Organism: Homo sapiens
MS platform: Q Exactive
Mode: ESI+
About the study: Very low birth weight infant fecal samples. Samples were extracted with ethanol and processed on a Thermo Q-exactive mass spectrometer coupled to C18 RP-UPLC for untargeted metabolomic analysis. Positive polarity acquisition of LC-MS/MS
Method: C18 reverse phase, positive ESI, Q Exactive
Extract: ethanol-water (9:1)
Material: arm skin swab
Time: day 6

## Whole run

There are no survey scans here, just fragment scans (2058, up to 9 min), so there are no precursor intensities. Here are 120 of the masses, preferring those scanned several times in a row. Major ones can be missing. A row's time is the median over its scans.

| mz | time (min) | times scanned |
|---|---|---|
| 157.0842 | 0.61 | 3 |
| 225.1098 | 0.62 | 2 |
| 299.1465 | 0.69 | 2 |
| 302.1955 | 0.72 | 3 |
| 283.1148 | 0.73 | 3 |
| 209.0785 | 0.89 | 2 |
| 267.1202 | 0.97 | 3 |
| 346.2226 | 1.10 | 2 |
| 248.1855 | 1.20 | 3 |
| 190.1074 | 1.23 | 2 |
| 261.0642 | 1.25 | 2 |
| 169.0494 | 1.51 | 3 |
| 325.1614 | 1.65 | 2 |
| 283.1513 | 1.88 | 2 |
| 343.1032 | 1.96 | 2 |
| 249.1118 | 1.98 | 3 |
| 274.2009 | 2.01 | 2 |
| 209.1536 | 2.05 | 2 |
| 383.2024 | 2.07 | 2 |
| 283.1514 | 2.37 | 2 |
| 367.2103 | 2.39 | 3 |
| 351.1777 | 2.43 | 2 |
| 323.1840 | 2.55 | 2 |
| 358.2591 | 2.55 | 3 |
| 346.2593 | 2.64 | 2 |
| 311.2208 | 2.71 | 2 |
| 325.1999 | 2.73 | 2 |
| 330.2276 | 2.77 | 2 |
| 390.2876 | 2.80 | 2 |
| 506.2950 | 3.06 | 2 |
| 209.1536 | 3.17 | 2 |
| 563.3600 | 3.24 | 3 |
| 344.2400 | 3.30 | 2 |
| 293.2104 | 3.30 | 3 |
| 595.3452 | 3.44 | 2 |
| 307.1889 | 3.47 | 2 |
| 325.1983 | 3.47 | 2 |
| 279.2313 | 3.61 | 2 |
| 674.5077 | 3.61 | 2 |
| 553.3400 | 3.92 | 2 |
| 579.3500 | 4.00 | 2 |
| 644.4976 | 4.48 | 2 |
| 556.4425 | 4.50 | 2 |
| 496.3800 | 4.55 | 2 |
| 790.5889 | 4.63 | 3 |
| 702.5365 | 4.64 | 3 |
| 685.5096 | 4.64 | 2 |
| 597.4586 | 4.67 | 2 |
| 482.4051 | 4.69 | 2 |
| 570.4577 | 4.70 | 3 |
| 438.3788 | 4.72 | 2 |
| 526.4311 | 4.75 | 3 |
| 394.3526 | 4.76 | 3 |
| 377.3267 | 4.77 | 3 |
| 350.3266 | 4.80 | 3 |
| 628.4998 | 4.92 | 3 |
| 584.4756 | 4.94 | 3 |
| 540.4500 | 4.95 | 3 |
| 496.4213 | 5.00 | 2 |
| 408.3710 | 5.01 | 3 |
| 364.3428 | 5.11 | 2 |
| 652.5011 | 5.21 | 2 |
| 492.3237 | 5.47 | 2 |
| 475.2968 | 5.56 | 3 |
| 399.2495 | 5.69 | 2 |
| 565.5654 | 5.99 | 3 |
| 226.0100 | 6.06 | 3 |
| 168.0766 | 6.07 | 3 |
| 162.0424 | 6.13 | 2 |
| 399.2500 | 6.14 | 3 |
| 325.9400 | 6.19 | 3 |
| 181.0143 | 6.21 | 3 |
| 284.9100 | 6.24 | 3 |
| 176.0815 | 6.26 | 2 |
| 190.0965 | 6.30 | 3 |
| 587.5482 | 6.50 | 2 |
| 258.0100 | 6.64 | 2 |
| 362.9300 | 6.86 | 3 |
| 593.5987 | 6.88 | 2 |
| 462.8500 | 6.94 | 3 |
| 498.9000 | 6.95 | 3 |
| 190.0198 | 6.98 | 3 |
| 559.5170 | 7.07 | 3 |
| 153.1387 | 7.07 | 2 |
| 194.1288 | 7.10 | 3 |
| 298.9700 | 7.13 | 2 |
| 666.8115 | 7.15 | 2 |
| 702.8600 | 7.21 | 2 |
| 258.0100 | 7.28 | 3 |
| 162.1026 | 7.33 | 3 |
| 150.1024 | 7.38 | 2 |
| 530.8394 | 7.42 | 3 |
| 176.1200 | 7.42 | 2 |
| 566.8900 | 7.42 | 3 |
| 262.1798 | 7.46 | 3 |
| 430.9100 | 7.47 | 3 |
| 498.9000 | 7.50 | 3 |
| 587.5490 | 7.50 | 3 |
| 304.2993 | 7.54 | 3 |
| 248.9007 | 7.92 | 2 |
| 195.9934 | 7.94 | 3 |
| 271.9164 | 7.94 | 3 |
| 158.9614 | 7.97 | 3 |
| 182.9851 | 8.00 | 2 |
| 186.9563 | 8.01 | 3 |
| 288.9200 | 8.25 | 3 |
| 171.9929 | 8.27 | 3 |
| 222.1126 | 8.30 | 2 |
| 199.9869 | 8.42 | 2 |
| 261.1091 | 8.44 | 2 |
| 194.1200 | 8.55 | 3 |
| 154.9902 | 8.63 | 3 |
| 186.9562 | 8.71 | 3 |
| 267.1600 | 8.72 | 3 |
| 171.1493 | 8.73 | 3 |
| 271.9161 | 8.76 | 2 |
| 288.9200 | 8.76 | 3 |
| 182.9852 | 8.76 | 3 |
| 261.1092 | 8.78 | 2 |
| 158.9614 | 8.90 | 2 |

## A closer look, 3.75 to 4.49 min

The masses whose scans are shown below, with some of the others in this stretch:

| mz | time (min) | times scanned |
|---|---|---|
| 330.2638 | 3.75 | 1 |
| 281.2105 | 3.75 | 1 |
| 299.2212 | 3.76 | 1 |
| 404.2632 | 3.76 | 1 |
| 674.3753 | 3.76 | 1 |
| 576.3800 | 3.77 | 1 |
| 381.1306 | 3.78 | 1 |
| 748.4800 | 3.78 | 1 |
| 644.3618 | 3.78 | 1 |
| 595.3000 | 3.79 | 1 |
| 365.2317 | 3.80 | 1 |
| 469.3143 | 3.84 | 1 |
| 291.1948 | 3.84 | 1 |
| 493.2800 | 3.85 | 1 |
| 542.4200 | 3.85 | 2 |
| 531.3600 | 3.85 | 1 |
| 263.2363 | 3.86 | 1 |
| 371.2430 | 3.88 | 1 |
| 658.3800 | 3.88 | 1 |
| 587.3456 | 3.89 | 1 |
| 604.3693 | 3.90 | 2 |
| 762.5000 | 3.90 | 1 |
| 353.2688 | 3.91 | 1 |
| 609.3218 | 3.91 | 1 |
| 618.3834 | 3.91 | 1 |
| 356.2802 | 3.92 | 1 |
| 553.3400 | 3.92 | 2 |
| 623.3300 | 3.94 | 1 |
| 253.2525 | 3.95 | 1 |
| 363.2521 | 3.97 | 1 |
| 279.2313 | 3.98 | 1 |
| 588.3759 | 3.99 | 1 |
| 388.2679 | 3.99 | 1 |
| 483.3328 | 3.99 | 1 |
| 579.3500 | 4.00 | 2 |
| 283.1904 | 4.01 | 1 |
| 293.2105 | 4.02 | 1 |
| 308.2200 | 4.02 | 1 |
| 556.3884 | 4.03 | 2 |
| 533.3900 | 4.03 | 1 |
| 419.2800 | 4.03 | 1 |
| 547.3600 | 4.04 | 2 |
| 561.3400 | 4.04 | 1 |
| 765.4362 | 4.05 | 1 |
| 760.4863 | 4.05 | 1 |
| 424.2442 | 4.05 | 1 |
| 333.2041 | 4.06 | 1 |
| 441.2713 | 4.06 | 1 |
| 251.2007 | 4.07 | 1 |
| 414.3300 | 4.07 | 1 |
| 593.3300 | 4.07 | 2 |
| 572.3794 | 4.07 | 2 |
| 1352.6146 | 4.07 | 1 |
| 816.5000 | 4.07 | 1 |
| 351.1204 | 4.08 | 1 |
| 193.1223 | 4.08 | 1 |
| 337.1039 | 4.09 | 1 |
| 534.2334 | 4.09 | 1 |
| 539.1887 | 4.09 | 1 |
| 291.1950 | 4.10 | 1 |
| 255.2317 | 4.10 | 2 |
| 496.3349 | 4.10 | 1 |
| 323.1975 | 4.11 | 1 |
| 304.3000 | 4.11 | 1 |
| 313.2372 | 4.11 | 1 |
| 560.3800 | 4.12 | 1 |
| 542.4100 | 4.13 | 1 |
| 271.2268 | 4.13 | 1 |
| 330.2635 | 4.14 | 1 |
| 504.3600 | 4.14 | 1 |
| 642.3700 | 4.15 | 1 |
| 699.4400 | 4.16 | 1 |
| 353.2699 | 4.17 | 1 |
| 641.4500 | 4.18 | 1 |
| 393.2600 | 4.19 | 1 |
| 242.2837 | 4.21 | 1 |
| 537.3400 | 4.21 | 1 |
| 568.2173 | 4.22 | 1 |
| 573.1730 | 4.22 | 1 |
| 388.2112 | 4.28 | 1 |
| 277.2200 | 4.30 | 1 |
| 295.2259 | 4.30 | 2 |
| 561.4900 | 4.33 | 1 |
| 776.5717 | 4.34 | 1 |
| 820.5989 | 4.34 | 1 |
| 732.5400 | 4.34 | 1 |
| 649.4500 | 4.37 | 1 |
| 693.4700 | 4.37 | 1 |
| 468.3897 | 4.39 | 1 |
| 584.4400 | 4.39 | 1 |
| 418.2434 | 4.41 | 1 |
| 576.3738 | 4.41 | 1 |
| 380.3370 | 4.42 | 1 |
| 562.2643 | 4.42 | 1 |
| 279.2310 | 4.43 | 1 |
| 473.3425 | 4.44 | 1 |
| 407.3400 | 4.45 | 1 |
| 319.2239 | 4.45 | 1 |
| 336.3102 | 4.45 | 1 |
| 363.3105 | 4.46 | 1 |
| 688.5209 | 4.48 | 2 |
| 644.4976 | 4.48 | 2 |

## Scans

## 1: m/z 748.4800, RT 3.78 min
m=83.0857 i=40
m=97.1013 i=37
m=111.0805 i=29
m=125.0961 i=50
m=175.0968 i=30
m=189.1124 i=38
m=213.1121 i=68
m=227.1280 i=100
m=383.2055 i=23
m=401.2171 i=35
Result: Likely formula C38H66O13 ([M+NH4]+, ion C38H70NO13+).
Assigned peaks: 83.0857: C6H11+; 97.1013: C7H13+; 111.0805: C7H11O+; 125.0961: C8H13O+; 175.0968: C8H15O4+; 189.1124: C9H17O4+; 213.1121: C11H17O4+; 227.1280: C12H19O4+; 383.2055: C20H31O7+; 401.2171: C20H33O8+

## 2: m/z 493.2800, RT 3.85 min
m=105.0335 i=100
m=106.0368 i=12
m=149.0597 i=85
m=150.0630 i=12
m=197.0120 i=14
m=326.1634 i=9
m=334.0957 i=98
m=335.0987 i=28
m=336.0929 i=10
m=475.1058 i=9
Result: No formula scored well. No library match.

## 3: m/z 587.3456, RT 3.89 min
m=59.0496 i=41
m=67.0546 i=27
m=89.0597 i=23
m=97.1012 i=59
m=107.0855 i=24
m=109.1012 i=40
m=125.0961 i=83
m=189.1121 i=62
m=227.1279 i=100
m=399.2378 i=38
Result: Ion formula probably C30H51O11+. This ion alone may not settle the call.
Assigned peaks: 59.0496: C3H7O+; 67.0546: C5H7+; 89.0597: C4H9O2+; 97.1012: C7H13+; 107.0855: C8H11+; 109.1012: C8H13+; 125.0961: C8H13O+; 189.1121: C9H17O4+; 227.1279: C12H19O4+; 399.2378: C21H35O7+

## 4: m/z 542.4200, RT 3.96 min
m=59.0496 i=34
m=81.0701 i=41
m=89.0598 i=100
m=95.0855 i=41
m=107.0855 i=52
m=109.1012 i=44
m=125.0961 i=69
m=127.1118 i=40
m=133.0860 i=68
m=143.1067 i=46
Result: Low-mass fragments fit 109.1012 C8H13+, 107.0855 C8H11+, 95.0855 C7H11+, 89.0598 C4H9O2+, 81.0701 C6H9+, 59.0496 C3H7O+. Commonly read as 89.0598 (polyethylene glycol unit), though other structures fit. No formula scored well. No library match.

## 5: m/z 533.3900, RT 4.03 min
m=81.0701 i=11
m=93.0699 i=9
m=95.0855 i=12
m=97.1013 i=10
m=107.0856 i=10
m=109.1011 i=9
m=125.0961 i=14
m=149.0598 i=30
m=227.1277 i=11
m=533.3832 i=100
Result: Low-mass fragments fit 109.1011 C8H13+, 107.0856 C8H11+, 97.1013 C7H13+, 95.0855 C7H11+, 93.0699 C7H9+, 81.0701 C6H9+. No formula scored well. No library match.

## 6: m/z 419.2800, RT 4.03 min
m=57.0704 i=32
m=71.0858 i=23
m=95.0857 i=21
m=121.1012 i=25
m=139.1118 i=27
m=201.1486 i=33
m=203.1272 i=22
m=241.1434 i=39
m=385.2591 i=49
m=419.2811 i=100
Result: Ion formula probably C25H39O5+. A better scan would help confirm this.
Assigned peaks: 57.0704: C4H9+; 71.0858: C5H11+; 95.0857: C7H11+; 139.1118: C9H15O+; 201.1486: C11H21O3+; 203.1272: C10H19O4+; 241.1434: C13H21O4+; 419.2811: precursor

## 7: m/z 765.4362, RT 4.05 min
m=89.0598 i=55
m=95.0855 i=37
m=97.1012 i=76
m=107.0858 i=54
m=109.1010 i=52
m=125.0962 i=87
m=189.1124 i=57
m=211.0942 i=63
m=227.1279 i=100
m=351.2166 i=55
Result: Likely formula C39H66O13 ([M+Na]+, ion C39H66NaO13+). A better scan would help confirm this.
Assigned peaks: 89.0598: C4H9O2+; 95.0855: C7H11+; 97.1012: C7H13+; 107.0858: C8H11+; 109.1010: C8H13+; 125.0962: C8H13O+; 189.1124: C9H17O4+; 211.0942: C9H16NaO4+; 227.1279: C12H19O4+; 351.2166: C20H31O5+

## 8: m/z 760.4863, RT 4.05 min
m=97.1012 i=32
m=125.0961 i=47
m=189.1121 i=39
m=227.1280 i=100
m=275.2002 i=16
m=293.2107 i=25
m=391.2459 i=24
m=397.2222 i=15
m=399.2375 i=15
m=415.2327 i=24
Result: Comes out with scan 7, and together they fit one molecule, C39H66O13, as [M+Na]+ there and [M+NH4]+ here. So this ion is probably C39H70NO13+.
Assigned peaks: 97.1012: C7H13+; 125.0961: C8H13O+; 189.1121: C9H17O4+; 227.1280: C12H19O4+; 275.2002: C18H27O2+; 293.2107: C18H29O3+; 391.2459: C23H35O5+; 397.2222: C21H33O7+; 399.2375: C21H35O7+; 415.2327: C21H35O8+

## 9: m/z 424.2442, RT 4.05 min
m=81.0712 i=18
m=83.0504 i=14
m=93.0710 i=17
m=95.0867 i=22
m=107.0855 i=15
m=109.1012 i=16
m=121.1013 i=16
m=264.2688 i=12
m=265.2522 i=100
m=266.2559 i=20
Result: Low-mass fragments fit 109.1012 C8H13+, 107.0855 C8H11+. No formula scored well. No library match.

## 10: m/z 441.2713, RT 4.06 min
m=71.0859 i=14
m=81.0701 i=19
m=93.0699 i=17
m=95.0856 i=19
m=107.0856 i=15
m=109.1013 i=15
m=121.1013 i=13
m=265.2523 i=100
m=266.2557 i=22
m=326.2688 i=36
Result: Low-mass fragments fit 109.1013 C8H13+, 107.0856 C8H11+, 95.0856 C7H11+, 93.0699 C7H9+, 81.0701 C6H9+, 71.0859 C5H11+. Tentative formulas, best first: C21H37N4O6+ 0.08. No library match.

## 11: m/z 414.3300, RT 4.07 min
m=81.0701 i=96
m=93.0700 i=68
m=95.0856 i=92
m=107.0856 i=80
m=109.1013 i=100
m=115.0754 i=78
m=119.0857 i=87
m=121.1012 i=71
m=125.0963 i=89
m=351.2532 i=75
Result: Low-mass fragments fit 119.0857 C9H11+, 109.1013 C8H13+, 107.0856 C8H11+, 95.0856 C7H11+, 93.0700 C7H9+, 81.0701 C6H9+. No formula scored well. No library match.

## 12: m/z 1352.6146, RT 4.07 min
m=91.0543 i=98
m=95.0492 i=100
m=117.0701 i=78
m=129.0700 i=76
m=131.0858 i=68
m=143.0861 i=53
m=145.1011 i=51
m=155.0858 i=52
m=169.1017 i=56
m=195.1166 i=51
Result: Low-mass fragments fit 169.1017 C13H13+, 155.0858 C12H11+, 145.1011 C11H13+, 143.0861 C11H11+, 131.0858 C10H11+, 129.0700 C10H9+, 117.0701 C9H9+, 91.0543 C7H7+. Commonly read as 91.0543 (benzyl or tropylium), though other structures fit. No formula scored well. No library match.

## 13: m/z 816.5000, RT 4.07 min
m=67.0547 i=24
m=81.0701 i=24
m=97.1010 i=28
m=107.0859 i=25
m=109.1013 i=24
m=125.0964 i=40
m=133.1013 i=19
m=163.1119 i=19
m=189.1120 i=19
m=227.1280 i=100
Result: Low-mass fragments fit 133.1013 C10H13+, 125.0964 C8H13O+, 109.1013 C8H13+, 107.0859 C8H11+, 97.1010 C7H13+, 81.0701 C6H9+, 67.0547 C5H7+. No formula scored well. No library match.

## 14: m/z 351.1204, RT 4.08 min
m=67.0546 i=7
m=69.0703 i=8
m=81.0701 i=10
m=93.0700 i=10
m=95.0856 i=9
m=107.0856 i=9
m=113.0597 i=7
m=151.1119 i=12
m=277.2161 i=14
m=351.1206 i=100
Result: Likely formula C19H20O5 ([M+Na]+, ion C19H20NaO5+). This ion alone may not settle the call.
Assigned peaks: 67.0546: C5H7+; 69.0703: C5H9+; 81.0701: C6H9+; 93.0700: C7H9+; 95.0856: C7H11+; 107.0856: C8H11+; 113.0597: C6H9O2+; 151.1119: C10H15O+; 351.1206: precursor

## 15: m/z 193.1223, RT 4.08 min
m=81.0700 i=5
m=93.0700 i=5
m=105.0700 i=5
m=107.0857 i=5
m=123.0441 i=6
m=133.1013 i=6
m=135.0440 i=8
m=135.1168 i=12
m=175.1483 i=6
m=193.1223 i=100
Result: Likely formula C12H16O2 ([M+H]+, ion C12H17O2+).
Assigned peaks: 81.0700: C6H9+; 93.0700: C7H9+; 105.0700: C8H9+; 107.0857: C8H11+; 123.0441: C7H7O2+; 133.1013: C10H13+; 135.0440: C8H7O2+; 135.1168: C10H15+; 193.1223: precursor

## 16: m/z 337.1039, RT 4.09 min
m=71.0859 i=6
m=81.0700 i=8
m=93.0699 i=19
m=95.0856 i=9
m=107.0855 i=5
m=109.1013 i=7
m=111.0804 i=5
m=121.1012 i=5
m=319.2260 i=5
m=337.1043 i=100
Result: Likely formula C18H18O5 ([M+Na]+, ion C18H18NaO5+).
Assigned peaks: 71.0859: C5H11+; 81.0700: C6H9+; 93.0699: C7H9+; 95.0856: C7H11+; 107.0855: C8H11+; 109.1013: C8H13+; 111.0804: C7H11O+; 337.1043: precursor

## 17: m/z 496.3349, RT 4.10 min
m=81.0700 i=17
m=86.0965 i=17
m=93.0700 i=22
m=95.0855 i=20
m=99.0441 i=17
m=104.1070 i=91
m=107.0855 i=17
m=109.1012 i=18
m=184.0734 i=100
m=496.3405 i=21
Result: Low-mass fragments fit 109.1012 C8H13+, 107.0855 C8H11+, 104.1070 C5H14NO+, 95.0855 C7H11+, 93.0700 C7H9+, 86.0965 C5H12N+, 81.0700 C6H9+. Commonly read as 104.1070 (choline), though other structures fit. No formula scored well. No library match.

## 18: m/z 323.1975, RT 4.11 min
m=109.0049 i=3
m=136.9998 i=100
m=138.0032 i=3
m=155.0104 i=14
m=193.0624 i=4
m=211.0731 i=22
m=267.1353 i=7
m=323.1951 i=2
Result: [M+H]+ of C15H31O5P, probably butyl 3-dibutoxyphosphorylpropanoate, CCCCOC(=O)CCP(=O)(OCCCC)OCCCC.
Assigned peaks: 136.9998: C3H6O4P+; 155.0104: C3H8O5P+; 193.0624: C7H14O4P+; 211.0731: C7H16O5P+; 267.1353: C11H24O5P+; 323.1951: precursor
Chance of each structure for C15H31O5P [M+H]+: butyl 3-dibutoxyphosphorylpropanoate, CCCCOC(=O)CCP(=O)(OCCCC)OCCCC: 73%; none of these: 27%

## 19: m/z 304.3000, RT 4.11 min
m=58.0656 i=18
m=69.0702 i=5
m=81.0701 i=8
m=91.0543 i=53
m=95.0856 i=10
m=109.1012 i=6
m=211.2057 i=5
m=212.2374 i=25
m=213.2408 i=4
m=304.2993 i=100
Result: [M]+ of C21H38N; probably Benzododecinium, CCCCCCCCCCCC[N+](C)(C)Cc1ccccc1 or a near isomer. A better scan would help confirm this.
Assigned peaks: 58.0656: C3H8N+; 69.0702: C5H9+; 81.0701: C6H9+; 91.0543: C7H7+; 95.0856: C7H11+; 109.1012: C8H13+; 212.2374: C14H30N+; 304.2993: precursor

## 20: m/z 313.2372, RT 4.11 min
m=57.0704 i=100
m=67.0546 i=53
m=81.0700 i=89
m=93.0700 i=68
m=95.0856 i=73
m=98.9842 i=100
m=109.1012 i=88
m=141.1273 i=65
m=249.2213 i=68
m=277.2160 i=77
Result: Composition C18H33O4+; not identified further.
Assigned peaks: 57.0704: C4H9+; 67.0546: C5H7+; 81.0700: C6H9+; 93.0700: C7H9+; 95.0856: C7H11+; 109.1012: C8H13+; 141.1273: C9H17O+; 249.2213: C17H29O+; 277.2160: C18H29O2+

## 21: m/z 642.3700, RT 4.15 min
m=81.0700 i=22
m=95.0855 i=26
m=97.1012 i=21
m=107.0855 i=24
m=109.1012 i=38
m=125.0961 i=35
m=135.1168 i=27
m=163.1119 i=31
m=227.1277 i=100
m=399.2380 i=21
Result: Low-mass fragments fit 135.1168 C10H15+, 109.1012 C8H13+, 107.0855 C8H11+, 97.1012 C7H13+, 95.0855 C7H11+, 81.0700 C6H9+. No formula scored well. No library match.

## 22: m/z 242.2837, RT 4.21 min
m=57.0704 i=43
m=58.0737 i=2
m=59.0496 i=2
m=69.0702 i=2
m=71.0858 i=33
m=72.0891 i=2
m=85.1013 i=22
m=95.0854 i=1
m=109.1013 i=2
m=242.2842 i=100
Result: Composition C16H36N+; not identified further.
Assigned peaks: 57.0704: C4H9+; 71.0858: C5H11+; 85.1013: C6H13+; 242.2842: precursor

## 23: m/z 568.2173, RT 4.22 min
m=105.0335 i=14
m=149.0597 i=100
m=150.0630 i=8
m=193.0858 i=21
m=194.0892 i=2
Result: Likely formula C30H30O10 ([M+NH4]+, ion C30H34NO10+).
Assigned peaks: 105.0335: C7H5O+; 149.0597: C9H9O2+; 193.0858: C11H13O3+
Chance of each structure for C30H30O10 [M+NH4]+: O=C(OCCOCCOC(=O)c1ccccc1C(=O)OCCOCCOC(=O)c1ccccc1)c1ccccc1 (in silico): 19%; none of these: 81%

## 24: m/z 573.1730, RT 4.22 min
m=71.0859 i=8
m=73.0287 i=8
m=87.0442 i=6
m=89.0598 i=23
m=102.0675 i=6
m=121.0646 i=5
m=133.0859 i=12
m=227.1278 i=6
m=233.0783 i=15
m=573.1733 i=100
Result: Elutes with scan 23, and the two masses fit one molecule, C30H30O10, as [M+NH4]+ there and [M+Na]+ here. So this ion is probably C30H30NaO10+.
Assigned peaks: 71.0859: C5H11+; 73.0287: C3H5O2+; 87.0442: C4H7O2+; 89.0598: C4H9O2+; 121.0646: C8H9O+; 133.0859: C6H13O3+; 227.1278: C12H19O4+; 233.0783: C11H14NaO4+; 573.1733: precursor

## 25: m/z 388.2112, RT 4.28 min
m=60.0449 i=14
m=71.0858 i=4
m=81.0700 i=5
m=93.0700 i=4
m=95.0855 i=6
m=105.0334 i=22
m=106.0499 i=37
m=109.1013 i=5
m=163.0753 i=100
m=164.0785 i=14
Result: Composition C22H30NO5+; not identified further.
Assigned peaks: 71.0858: C5H11+; 81.0700: C6H9+; 93.0700: C7H9+; 95.0855: C7H11+; 105.0334: C7H5O+; 109.1013: C8H13+; 163.0753: C10H11O2+

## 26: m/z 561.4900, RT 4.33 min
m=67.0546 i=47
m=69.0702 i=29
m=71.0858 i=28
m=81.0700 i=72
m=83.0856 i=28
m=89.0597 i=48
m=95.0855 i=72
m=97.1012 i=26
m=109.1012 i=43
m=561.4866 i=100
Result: Ion formula probably C36H65O4+.
Assigned peaks: 67.0546: C5H7+; 69.0702: C5H9+; 71.0858: C5H11+; 81.0700: C6H9+; 83.0856: C6H11+; 95.0855: C7H11+; 97.1012: C7H13+; 109.1012: C8H13+; 561.4866: precursor

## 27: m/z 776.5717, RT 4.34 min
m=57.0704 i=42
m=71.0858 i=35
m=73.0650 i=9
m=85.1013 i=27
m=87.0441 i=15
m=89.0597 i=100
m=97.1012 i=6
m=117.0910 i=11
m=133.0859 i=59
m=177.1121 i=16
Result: Likely formula C38H78O14 ([M+NH4]+, ion C38H82NO14+).
Assigned peaks: 57.0704: C4H9+; 71.0858: C5H11+; 73.0650: C4H9O+; 85.1013: C6H13+; 87.0441: C4H7O2+; 89.0597: C4H9O2+; 97.1012: C7H13+; 117.0910: C6H13O2+; 133.0859: C6H13O3+; 177.1121: C8H17O4+
Chance of each structure for C38H78O14 [M+NH4]+: CCCCCCCCCCCCOCCOCCOCCOCCOCCOCCOCCOCCOCCOCCOCCOCCOCCO: 47%; none of these: 53%

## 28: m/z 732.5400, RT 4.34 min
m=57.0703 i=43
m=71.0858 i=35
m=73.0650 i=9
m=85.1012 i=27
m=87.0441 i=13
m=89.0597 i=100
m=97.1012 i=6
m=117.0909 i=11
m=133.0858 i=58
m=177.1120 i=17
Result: Likely formula C36H74O13 ([M+NH4]+, ion C36H78NO13+).
Assigned peaks: 57.0703: C4H9+; 71.0858: C5H11+; 73.0650: C4H9O+; 85.1012: C6H13+; 87.0441: C4H7O2+; 89.0597: C4H9O2+; 97.1012: C7H13+; 117.0909: C6H13O2+; 133.0858: C6H13O3+; 177.1120: C8H17O4+
Chance of each structure for C36H74O13 [M+NH4]+: CCCCCCCCCCCCOCCOCCOCCOCCOCCOCCOCCOCCOCCOCCOCCOCCO: 46%; none of these: 54%

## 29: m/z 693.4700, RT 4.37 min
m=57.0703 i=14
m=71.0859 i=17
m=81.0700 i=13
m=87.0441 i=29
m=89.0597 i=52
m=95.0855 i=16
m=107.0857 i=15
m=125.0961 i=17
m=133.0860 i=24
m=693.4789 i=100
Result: Low-mass fragments fit 107.0857 C8H11+, 95.0855 C7H11+, 89.0597 C4H9O2+, 87.0441 C4H7O2+, 81.0700 C6H9+, 71.0859 C5H11+, 57.0703 C4H9+. Commonly read as 89.0597 (polyethylene glycol unit), though other structures fit. Tentative formulas, best first: C36H70O10P+ 0.28. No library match.

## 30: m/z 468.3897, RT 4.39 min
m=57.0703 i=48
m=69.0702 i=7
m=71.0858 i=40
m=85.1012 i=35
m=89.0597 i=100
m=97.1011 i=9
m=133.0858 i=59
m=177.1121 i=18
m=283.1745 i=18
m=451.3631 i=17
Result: [M+NH4]+ of C24H50O7; a weak lead is Hexaethylene glycol monododecyl ether, CCCCCCCCCCCCOCCOCCOCCOCCOCCOCCO or something close to it.
Assigned peaks: 57.0703: C4H9+; 69.0702: C5H9+; 71.0858: C5H11+; 85.1012: C6H13+; 97.1011: C7H13+; 283.1745: C12H27O7+; 451.3631: C24H51O7+

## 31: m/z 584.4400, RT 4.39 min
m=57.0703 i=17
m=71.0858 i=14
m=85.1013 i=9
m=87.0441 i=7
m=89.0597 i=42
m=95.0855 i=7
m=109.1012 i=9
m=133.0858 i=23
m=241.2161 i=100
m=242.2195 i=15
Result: Likely formula C29H58O10 ([M+NH4]+, ion C29H62NO10+).
Assigned peaks: 57.0703: C4H9+; 71.0858: C5H11+; 85.1013: C6H13+; 87.0441: C4H7O2+; 89.0597: C4H9O2+; 95.0855: C7H11+; 109.1012: C8H13+; 133.0858: C6H13O3+; 241.2161: C15H29O2+
Chance of each structure for C29H58O10 [M+NH4]+: CC(C)CCCCCCCCCC(=O)OCCOCCOCCOCCOCCOCCOCCOCCO: 25%; CCCCCCCCCCCCC(=O)OCCOCCOCCOCCOCCOCCOCCOCCO (in silico): 12%; none of these: 63%

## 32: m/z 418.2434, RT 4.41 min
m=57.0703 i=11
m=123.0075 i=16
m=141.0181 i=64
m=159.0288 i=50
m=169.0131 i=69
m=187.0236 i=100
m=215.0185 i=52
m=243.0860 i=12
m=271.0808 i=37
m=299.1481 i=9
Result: Likely formula C20H32O8 ([M+NH4]+, ion C20H36NO8+).
Assigned peaks: 57.0703: C4H9+; 141.0181: C6H5O4+; 159.0288: C6H7O5+; 169.0131: C7H5O5+; 187.0236: C7H7O6+; 215.0185: C8H7O7+; 243.0860: C11H15O6+; 299.1481: C15H23O6+

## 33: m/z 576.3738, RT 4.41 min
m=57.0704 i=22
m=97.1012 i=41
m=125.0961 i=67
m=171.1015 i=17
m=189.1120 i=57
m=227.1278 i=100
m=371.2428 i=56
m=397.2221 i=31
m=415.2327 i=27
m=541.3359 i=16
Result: Ion formula probably C29H54NO10+.
Assigned peaks: 57.0704: C4H9+; 97.1012: C7H13+; 125.0961: C8H13O+; 171.1015: C9H15O3+; 189.1120: C9H17O4+; 227.1278: C12H19O4+; 371.2428: C20H35O6+; 415.2327: C21H35O8+; 541.3359: C29H49O9+

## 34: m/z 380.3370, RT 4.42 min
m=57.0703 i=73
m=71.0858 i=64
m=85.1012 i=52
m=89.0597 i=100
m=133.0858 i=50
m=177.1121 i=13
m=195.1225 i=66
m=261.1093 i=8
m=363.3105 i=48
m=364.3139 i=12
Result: [M+NH4]+ of C20H42O5; probably 3,6,9,12-Tetraoxatetracosan-1-ol, CCCCCCCCCCCCOCCOCCOCCOCCO or a near isomer.
Assigned peaks: 57.0703: C4H9+; 71.0858: C5H11+; 85.1012: C6H13+; 195.1225: C8H19O5+; 363.3105: C20H43O5+

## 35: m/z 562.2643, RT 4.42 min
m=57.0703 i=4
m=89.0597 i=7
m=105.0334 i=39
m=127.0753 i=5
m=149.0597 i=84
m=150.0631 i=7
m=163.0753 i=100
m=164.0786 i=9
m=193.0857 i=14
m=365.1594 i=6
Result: Likely formula C29H36O10 ([M+NH4]+, ion C29H40NO10+).
Assigned peaks: 89.0597: C4H9O2+; 105.0334: C7H5O+; 127.0753: C7H11O2+; 149.0597: C9H9O2+; 163.0753: C10H11O2+; 193.0857: C11H13O3+; 365.1594: C19H25O7+

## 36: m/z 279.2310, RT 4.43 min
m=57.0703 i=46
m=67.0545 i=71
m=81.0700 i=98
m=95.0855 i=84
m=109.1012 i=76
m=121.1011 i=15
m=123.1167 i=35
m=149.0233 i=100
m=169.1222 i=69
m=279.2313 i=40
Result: Composition C18H31O2+; not identified further.
Assigned peaks: 57.0703: C4H9+; 67.0545: C5H7+; 81.0700: C6H9+; 95.0855: C7H11+; 109.1012: C8H13+; 123.1167: C9H15+; 169.1222: C10H17O2+; 279.2313: precursor

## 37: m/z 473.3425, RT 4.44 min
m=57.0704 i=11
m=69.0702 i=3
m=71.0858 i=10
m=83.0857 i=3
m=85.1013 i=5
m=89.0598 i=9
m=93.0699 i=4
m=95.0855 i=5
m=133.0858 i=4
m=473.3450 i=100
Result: Comes out with scan 30, and the two masses fit one molecule, C24H50O7, as [M+NH4]+ there and [M+Na]+ here. That would make the ion C24H50NaO7+.
Assigned peaks: 57.0704: C4H9+; 69.0702: C5H9+; 71.0858: C5H11+; 83.0857: C6H11+; 85.1013: C6H13+; 93.0699: C7H9+; 95.0855: C7H11+; 473.3450: precursor

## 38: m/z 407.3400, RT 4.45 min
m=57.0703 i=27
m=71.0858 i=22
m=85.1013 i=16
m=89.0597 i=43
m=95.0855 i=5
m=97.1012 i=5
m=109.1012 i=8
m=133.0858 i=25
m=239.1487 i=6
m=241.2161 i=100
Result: Low-mass fragments fit 109.1012 C8H13+, 97.1012 C7H13+, 95.0855 C7H11+, 89.0597 C4H9O2+, 85.1013 C6H13+, 71.0858 C5H11+, 57.0703 C4H9+. Commonly read as 89.0597 (polyethylene glycol unit), though other structures fit. No formula scored well. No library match.

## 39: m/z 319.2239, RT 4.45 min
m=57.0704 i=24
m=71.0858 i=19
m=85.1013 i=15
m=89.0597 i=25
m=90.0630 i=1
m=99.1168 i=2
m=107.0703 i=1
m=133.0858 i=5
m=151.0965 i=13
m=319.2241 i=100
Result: Composition C18H32NaO3+; not identified further. This ion alone may not settle the call.
Assigned peaks: 57.0704: C4H9+; 71.0858: C5H11+; 85.1013: C6H13+; 99.1168: C7H15+; 107.0703: C4H11O3+; 319.2241: precursor

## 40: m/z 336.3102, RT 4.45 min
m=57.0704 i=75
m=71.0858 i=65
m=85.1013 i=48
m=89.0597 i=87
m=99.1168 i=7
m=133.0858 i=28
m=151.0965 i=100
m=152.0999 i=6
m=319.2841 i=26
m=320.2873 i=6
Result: [M+NH4]+ of C18H38O4; probably Triethylene Glycol Monododecyl Ether, CCCCCCCCCCCCOCCOCCOCCO or a near isomer.
Assigned peaks: 57.0704: C4H9+; 71.0858: C5H11+; 85.1013: C6H13+; 99.1168: C7H15+; 151.0965: C6H15O4+; 319.2841: C18H39O4+

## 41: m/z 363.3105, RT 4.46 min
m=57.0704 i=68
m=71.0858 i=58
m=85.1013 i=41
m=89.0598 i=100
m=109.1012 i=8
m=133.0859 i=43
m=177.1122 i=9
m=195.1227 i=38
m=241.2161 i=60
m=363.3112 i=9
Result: Elutes with scan 34, and together they fit one molecule, C20H42O5, as [M+NH4]+ there and [M+H]+ here. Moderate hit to 3,6,9,12-Tetraoxatetracosan-1-ol, CCCCCCCCCCCCOCCOCCOCCOCCO; C20H42O5 as [M+H]+. The formula is firmer than the structure. Branching and double-bond position are not determined by this spectrum.
Assigned peaks: 57.0704: C4H9+; 71.0858: C5H11+; 85.1013: C6H13+; 195.1227: C8H19O5+; 363.3112: precursor

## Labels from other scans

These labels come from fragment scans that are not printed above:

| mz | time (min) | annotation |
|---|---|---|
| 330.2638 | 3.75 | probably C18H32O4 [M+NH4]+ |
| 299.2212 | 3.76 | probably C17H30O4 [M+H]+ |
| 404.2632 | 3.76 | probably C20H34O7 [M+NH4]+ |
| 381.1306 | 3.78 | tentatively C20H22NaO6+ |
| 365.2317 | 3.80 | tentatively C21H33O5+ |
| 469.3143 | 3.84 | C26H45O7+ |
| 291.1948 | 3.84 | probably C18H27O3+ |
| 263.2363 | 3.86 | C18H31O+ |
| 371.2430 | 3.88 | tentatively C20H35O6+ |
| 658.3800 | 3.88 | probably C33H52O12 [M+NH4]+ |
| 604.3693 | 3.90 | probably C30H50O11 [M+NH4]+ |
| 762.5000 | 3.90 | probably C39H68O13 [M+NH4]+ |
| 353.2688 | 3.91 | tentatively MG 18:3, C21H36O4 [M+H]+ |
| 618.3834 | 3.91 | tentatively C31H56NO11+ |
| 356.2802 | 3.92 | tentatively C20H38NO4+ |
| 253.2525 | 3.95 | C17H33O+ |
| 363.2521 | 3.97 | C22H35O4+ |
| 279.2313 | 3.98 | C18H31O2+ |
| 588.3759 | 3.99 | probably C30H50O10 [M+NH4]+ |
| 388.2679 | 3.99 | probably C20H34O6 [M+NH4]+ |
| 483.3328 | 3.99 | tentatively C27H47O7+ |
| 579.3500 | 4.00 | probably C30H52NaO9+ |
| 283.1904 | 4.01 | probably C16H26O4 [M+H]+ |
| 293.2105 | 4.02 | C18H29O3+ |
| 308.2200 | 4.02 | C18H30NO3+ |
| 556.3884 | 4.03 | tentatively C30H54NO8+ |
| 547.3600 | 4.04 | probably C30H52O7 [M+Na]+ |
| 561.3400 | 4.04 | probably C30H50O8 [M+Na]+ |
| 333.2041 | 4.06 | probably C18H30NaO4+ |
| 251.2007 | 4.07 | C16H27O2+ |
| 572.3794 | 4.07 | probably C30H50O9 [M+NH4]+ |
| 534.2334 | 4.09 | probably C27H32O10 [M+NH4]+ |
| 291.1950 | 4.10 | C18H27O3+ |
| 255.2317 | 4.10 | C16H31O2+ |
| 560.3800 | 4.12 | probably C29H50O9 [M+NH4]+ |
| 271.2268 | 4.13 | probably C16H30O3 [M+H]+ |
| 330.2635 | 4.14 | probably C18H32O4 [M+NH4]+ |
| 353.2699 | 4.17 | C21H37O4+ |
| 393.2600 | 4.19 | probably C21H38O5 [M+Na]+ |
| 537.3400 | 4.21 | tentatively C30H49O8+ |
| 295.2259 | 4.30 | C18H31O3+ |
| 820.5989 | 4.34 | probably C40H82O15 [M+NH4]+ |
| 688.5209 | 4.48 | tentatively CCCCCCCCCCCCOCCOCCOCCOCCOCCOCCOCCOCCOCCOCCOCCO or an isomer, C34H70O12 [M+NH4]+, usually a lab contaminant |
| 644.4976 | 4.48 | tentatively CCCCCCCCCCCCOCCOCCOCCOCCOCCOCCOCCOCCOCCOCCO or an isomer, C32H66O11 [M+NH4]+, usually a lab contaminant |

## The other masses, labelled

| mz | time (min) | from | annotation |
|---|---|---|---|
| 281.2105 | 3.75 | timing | probably [M+H-H2O]+ of the molecule that gives 299.2212 (C17H30O4) |
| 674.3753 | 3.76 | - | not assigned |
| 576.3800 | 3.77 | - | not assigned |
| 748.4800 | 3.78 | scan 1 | probably C38H66O13 [M+NH4]+ |
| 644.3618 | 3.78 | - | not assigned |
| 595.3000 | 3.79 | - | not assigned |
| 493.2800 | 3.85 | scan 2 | not assigned |
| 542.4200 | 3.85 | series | probably a PEG-type polymer or detergent, one of a series 44.026 Da apart in neutral mass |
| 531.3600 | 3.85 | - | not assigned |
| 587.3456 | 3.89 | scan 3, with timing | probably [M+H]+ of the molecule that gives 604.3693 (C30H50O11) |
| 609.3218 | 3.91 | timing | probably [M+Na]+ of the molecule that gives 604.3693 (C30H50O11) |
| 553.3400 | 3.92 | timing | probably [M+H-H2O]+ of the molecule that gives 588.3759 (C30H50O10) |
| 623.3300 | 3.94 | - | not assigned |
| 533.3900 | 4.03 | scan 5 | not assigned |
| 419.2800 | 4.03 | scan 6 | tentatively C25H39O5+ |
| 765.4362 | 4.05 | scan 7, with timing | probably [M+Na]+ of the molecule that gives 760.4863 (C39H66O13) |
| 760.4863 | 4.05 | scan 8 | probably C39H66O13 [M+NH4]+ |
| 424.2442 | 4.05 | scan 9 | not assigned |
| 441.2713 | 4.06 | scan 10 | not assigned |
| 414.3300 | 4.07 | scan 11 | not assigned |
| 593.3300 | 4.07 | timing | probably [M+Na]+ of the molecule that gives 588.3759 (C30H50O10) |
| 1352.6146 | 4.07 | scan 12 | not assigned |
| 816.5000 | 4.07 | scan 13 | not assigned |
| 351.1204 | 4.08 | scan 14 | probably C19H20O5 [M+Na]+ |
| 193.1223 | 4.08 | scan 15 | probably C12H16O2 [M+H]+ |
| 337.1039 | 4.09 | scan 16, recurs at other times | probably C18H18O5 [M+Na]+ (perhaps background, or a peak's tail) |
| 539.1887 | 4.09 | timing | probably [M+Na]+ of the molecule that gives 534.2334 (C27H32O10) |
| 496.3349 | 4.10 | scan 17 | not assigned |
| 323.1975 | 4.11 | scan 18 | likely butyl 3-dibutoxyphosphorylpropanoate, C15H31O5P [M+H]+, usually a lab contaminant |
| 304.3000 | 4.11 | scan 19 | likely Benzododecinium or an isomer, C21H38N [M]+, usually a lab contaminant |
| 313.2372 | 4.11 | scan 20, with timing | probably [M+H]+ of the molecule that gives 330.2635 (C18H32O4) |
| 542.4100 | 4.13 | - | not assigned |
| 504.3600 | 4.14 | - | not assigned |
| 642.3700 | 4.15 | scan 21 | not assigned |
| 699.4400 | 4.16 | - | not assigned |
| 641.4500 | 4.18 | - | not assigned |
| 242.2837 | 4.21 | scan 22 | C16H36N+ |
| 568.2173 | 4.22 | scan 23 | probably C30H30O10 [M+NH4]+ |
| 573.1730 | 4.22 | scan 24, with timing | probably [M+Na]+ of the molecule that gives 568.2173 (C30H30O10) |
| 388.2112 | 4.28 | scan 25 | C22H30NO5+ |
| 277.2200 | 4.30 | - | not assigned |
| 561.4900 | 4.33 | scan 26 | tentatively C36H65O4+ |
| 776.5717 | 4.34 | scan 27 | probably C38H78O14 [M+NH4]+ |
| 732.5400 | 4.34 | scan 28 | probably C36H74O13 [M+NH4]+ |
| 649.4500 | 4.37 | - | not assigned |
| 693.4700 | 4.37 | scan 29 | not assigned |
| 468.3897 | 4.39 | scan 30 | tentatively Hexaethylene glycol monododecyl ether or an isomer, C24H50O7 [M+NH4]+, usually a lab contaminant |
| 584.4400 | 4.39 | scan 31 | probably C29H58O10 [M+NH4]+ |
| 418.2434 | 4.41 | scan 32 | probably C20H32O8 [M+NH4]+ |
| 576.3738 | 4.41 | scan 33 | tentatively C29H54NO10+ |
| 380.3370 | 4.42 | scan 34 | likely 3,6,9,12-Tetraoxatetracosan-1-ol or an isomer, C20H42O5 [M+NH4]+, usually a lab contaminant |
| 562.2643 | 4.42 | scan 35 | probably C29H36O10 [M+NH4]+ |
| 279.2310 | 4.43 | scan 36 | C18H31O2+ |
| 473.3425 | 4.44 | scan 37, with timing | probably [M+Na]+ of the molecule that gives 468.3897 (tentatively Hexaethylene glycol monododecyl ether or an isomer), usually a lab contaminant |
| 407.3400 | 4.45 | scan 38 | not assigned |
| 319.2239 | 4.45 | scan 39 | probably C18H32NaO3+ |
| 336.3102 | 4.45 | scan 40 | likely Triethylene Glycol Monododecyl Ether or an isomer, C18H38O4 [M+NH4]+, usually a lab contaminant |
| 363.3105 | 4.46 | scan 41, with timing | probably [M+H]+ of the molecule that gives 380.3370 (likely 3,6,9,12-Tetraoxatetracosan-1-ol or an isomer), usually a lab contaminant |

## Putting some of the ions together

- At 3.76 min, 2 masses probably come from one molecule, C17H30O4: 299.2212 [M+H]+ and 281.2105 [M+H-H2O]+.
- At 3.90 min, 3 masses probably come from one molecule, C30H50O11: 604.3693 [M+NH4]+, 587.3456 [M+H]+ and 609.3218 [M+Na]+.
- At 3.99 min, 3 masses probably come from one molecule, C30H50O10: 588.3759 [M+NH4]+, 593.3300 [M+Na]+ and 553.3400 [M+H-H2O]+.
- At 4.05 min, 2 masses probably come from one molecule, C39H66O13: 760.4863 [M+NH4]+ and 765.4362 [M+Na]+.
- At 4.09 min, 2 masses probably come from one molecule, C27H32O10: 534.2334 [M+NH4]+ and 539.1887 [M+Na]+.
- At 4.14 min, 2 masses probably come from one molecule, C18H32O4: 330.2635 [M+NH4]+ and 313.2372 [M+H]+.
- At 4.22 min, 2 masses probably come from one molecule, C30H30O10: 568.2173 [M+NH4]+ and 573.1730 [M+Na]+.
- At 4.39 min, 2 masses probably come from one molecule, tentatively Hexaethylene glycol monododecyl ether or an isomer (C24H50O7), usually a lab contaminant: 468.3897 [M+NH4]+ and 473.3425 [M+Na]+.
- At 4.42 min, 2 masses probably come from one molecule, likely 3,6,9,12-Tetraoxatetracosan-1-ol or an isomer (C20H42O5), usually a lab contaminant: 380.3370 [M+NH4]+ and 363.3105 [M+H]+.